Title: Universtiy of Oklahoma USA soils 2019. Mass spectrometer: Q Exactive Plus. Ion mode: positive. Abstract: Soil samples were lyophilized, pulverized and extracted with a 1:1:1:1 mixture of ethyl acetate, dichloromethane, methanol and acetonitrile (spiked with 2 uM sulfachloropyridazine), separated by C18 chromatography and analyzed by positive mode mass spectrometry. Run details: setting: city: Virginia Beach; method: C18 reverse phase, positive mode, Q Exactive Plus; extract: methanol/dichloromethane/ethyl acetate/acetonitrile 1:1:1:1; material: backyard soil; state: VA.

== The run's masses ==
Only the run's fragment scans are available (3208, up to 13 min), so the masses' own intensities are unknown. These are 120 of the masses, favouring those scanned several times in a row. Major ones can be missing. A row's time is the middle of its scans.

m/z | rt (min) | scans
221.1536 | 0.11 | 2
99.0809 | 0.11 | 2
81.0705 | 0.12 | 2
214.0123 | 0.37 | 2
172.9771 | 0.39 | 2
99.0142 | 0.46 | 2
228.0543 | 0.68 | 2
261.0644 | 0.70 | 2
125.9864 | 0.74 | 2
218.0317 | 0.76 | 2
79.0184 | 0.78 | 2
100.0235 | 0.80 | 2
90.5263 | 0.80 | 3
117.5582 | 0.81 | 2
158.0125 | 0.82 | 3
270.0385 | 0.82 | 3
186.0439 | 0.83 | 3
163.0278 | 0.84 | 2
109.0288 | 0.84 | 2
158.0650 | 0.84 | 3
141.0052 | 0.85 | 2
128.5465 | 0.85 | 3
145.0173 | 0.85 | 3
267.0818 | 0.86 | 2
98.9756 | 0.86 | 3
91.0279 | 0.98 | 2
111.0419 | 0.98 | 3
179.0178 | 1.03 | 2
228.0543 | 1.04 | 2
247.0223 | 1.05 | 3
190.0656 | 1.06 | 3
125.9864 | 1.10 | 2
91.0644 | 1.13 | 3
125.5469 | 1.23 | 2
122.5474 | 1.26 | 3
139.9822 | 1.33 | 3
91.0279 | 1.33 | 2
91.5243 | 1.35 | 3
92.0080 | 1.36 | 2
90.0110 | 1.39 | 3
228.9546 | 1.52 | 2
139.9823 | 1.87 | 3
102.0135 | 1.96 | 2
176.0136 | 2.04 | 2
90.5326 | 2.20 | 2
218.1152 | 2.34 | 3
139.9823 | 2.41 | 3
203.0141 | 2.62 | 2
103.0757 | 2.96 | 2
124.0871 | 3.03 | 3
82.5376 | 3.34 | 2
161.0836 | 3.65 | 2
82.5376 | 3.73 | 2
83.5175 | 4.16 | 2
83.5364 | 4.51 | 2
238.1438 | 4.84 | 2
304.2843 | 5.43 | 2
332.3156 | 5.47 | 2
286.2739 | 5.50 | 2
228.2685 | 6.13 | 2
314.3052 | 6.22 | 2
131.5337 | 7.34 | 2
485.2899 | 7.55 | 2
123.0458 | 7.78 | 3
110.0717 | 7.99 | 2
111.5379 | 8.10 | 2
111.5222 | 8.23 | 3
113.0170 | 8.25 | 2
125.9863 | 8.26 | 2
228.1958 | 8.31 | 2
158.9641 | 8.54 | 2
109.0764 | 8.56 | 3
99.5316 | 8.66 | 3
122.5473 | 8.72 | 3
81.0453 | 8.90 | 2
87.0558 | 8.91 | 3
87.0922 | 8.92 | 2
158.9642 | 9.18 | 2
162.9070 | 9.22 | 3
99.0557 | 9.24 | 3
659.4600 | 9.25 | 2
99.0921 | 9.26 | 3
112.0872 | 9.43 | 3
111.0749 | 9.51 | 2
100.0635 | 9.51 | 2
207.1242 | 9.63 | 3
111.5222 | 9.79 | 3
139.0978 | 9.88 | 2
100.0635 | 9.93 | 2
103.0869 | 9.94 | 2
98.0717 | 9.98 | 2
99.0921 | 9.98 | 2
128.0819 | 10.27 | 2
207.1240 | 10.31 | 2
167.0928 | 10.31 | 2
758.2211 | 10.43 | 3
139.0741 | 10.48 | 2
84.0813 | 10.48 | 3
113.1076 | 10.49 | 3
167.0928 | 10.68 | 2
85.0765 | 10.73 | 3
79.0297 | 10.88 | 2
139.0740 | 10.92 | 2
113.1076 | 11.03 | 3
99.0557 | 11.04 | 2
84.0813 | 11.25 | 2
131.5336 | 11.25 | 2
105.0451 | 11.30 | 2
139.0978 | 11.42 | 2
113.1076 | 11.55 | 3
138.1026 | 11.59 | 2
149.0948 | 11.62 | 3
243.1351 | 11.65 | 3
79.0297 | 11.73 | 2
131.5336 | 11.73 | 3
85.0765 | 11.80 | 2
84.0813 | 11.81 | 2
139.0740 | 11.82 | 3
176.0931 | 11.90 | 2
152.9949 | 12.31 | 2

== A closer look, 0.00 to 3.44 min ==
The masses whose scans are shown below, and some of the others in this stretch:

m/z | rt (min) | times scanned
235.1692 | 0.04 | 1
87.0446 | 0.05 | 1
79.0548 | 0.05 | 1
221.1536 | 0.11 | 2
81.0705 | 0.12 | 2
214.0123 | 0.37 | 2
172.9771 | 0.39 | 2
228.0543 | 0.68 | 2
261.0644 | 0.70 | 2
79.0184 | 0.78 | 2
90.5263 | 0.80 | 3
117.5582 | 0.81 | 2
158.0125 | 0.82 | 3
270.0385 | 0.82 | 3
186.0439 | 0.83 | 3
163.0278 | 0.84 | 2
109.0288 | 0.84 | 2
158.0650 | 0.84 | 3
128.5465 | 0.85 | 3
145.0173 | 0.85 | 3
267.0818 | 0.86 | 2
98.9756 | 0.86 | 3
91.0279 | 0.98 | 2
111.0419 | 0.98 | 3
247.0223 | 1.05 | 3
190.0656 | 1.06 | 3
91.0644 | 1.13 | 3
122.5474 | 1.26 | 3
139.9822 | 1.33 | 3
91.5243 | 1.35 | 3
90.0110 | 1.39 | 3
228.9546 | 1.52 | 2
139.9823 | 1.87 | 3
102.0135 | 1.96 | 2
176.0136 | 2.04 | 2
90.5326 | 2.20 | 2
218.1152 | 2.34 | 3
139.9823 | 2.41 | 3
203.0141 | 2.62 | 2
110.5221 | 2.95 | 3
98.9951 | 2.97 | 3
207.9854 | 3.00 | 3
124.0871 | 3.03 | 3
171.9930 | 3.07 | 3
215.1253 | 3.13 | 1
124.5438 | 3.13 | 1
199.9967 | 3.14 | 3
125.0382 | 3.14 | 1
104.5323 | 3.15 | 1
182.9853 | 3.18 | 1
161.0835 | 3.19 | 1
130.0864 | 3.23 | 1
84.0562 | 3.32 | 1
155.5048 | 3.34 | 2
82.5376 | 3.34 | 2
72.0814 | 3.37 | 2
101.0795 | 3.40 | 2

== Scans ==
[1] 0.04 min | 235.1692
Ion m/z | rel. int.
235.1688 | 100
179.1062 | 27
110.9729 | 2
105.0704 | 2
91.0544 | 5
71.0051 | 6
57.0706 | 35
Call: Tentatively 3,5-Ditert-butyl-4-hydroxybenzaldehyde, CC(C)(C)c1cc(C=O)cc(C(C)(C)C)c1O or a related isomer (C15H22O2, [M+H]+). (p = 0.57).
Peak assignments: m/z 57.0706 C4H9+ (C11H14O2 lost); m/z 91.0544 C7H7+ (C8H16O2 lost); m/z 105.0704 C8H9+ (C7H14O2 lost); m/z 179.1062 C11H15O2+ (C4H8 lost); m/z 235.1688 C15H23O2+ precursor
Ranked candidates for C15H22O2 [M+H]+: 3,5-Ditert-butyl-4-hydroxybenzaldehyde, CC(C)(C)c1cc(C=O)cc(C(C)(C)C)c1O 0.43; 3,5-Di-tert-butylsalicylaldehyde, CC(C)(C)c1cc(C=O)c(O)c(C(C)(C)C)c1 0.06; something else 0.51

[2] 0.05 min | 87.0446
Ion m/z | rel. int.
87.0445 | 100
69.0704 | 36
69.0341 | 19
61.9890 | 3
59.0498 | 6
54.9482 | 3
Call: Ion formula C4H7O2+; adduct and structure open. A better scan would help confirm this.

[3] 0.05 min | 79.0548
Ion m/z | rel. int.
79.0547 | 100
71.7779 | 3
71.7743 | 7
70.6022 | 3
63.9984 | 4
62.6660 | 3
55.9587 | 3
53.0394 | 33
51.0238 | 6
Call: Likely formula C6H8O ([M+H-H2O]+, ion C6H7+). A better scan would help confirm this. (p = 0.71).
Peak assignments: m/z 51.0238 C4H3+ (C2H4 lost); m/z 53.0394 C4H5+ (C2H2 lost); m/z 79.0547 C6H7+ precursor
Ranked candidates for C6H8O [M+H-H2O]+: 2,5-Dimethylfuran, Cc1ccc(C)o1 0.26; something else 0.74

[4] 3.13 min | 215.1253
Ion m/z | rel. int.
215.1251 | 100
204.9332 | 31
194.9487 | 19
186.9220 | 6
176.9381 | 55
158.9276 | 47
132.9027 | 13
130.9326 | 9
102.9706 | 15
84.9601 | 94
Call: Likely inorganic or metal-containing ion. (p = 0.80)

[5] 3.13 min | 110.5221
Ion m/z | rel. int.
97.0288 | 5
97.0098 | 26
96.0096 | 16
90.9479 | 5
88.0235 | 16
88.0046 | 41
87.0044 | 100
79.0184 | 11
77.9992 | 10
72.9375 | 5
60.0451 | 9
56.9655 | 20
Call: No confident formula. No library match.

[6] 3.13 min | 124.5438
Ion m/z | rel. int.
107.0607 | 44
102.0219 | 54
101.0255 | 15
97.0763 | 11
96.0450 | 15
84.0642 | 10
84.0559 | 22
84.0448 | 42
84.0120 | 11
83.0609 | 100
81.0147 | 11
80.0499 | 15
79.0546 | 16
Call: No confident formula. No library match.

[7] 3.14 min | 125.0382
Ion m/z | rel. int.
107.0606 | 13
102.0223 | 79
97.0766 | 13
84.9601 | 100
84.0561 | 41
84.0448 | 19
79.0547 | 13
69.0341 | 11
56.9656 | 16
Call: No confident formula. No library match.

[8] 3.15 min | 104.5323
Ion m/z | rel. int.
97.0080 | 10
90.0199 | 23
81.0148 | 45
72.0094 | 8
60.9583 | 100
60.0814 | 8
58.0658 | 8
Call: No confident formula. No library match.

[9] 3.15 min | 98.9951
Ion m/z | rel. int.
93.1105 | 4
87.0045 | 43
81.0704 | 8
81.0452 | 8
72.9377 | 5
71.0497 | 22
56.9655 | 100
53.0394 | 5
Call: No confident formula. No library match.

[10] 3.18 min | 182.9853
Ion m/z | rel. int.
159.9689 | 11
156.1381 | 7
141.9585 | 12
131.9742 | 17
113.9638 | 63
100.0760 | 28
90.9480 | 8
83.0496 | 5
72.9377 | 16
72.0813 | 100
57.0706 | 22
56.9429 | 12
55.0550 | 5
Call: Likely iron adduct ion: FeC5H7N2O2+. (p = 0.82)

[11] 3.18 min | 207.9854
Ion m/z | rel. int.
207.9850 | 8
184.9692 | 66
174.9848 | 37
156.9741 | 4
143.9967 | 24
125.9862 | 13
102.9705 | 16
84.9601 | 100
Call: Likely inorganic or metal-containing ion. (p = 0.80)

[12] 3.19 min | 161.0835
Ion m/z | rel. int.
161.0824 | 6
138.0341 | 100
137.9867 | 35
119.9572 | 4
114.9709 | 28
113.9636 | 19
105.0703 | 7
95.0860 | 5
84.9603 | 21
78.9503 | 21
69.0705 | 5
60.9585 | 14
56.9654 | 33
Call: Low-mass fragments fit 105.0703 C8H9+, 95.0860 C7H11+, 69.0705 C5H9+. No confident formula. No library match.

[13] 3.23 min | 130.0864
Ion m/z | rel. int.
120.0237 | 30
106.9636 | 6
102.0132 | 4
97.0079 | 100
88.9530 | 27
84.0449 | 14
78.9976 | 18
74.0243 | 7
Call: Best ion formula, uncertain: C6H12NO2+. Some main peaks are unassigned, so the spectrum may be mixed.

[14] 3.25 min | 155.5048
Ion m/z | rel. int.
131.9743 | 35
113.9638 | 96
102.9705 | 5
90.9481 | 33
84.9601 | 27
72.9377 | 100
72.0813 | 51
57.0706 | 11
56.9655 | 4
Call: Likely inorganic or metal-containing ion. A better scan would help confirm this. (p = 0.78)

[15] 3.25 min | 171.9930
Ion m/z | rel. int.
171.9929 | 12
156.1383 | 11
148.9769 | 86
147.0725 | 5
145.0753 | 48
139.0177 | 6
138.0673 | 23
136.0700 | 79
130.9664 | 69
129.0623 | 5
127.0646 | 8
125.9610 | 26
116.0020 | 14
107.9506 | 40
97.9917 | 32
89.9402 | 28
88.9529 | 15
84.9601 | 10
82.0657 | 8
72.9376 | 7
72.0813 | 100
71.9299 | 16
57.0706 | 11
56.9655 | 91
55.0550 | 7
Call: Likely iron adduct ion: FeC4H8N2O2+. (p = 0.93)

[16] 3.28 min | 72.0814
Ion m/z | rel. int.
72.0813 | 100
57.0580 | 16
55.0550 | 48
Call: Likely formula C4H9N ([M+H]+, ion C4H10N+). (p = 0.87).
Peak assignments: m/z 55.0550 C4H7+ (NH3 lost); m/z 72.0813 C4H10N+ precursor

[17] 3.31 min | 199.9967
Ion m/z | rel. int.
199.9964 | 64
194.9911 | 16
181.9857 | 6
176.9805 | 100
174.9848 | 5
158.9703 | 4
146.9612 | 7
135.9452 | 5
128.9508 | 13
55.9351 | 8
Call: Likely inorganic or metal-containing ion. (p = 0.80)

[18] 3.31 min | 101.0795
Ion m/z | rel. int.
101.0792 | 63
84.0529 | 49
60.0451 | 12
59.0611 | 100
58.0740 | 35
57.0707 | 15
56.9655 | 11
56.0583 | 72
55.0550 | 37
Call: Best ion formula, uncertain: C5H10NO+. The selected precursor is its M+1 isotope peak.

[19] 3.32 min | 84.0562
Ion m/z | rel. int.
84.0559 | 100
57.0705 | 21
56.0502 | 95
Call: Likely formula C3H5N3 ([M+H]+, ion C3H6N3+).

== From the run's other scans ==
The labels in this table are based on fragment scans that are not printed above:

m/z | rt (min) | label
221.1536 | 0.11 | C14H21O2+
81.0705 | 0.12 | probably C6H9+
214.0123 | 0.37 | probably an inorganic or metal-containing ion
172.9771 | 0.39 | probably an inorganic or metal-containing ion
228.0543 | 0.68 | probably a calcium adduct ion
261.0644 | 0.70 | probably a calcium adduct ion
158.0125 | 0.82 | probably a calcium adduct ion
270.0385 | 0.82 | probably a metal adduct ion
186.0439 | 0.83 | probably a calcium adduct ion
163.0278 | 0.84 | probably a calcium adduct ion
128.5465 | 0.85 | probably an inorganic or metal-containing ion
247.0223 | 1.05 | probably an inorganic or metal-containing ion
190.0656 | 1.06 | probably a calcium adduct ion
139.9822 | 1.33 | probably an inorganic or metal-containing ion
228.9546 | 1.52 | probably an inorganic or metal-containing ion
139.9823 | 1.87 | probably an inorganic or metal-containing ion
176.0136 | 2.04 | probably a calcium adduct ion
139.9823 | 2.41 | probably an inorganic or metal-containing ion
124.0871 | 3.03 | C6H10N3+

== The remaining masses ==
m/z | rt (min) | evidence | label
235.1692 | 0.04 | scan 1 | tentatively 3,5-Ditert-butyl-4-hydroxybenzaldehyde or an isomer, C15H22O2 [M+H]+, usually a lab contaminant
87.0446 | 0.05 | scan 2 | probably C4H7O2+
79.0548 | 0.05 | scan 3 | probably C6H8O [M+H-H2O]+
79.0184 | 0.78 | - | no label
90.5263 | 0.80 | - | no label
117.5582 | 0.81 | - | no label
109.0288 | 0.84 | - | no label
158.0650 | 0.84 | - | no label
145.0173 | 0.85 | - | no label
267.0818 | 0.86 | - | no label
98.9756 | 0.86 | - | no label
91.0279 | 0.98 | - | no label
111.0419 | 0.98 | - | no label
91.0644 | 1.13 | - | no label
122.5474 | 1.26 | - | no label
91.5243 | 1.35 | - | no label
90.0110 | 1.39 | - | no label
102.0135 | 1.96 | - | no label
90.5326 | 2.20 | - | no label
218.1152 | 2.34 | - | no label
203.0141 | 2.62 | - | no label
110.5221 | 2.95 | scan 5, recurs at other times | no label (perhaps background, or a peak's tail)
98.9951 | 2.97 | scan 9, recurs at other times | no label (perhaps background, or a peak's tail)
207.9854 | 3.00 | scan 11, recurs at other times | probably an inorganic or metal-containing ion (perhaps background, or a peak's tail)
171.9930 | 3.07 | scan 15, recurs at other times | probably an iron adduct ion (perhaps background, or a peak's tail)
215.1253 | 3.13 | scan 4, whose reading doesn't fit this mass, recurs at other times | no label (perhaps background, or a peak's tail)
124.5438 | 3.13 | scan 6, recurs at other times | no label (perhaps background, or a peak's tail)
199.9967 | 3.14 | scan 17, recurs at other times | probably an inorganic or metal-containing ion (perhaps background, or a peak's tail)
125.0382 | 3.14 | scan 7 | no label
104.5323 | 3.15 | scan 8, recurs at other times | no label (perhaps background, or a peak's tail)
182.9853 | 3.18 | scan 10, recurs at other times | probably an iron adduct ion (perhaps background, or a peak's tail)
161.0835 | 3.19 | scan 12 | no label
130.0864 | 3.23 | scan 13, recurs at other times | tentatively C6H12NO2+ (the spectrum may be mixed) (perhaps background, or a peak's tail)
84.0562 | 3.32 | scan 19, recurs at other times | probably C3H5N3 [M+H]+ (perhaps background, or a peak's tail)
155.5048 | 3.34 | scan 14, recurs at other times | probably an inorganic or metal-containing ion (perhaps background, or a peak's tail)
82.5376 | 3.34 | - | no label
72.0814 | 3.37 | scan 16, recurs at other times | probably C4H9N [M+H]+ (perhaps background, or a peak's tail)
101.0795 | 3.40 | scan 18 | perhaps an isotope peak of C5H10NO+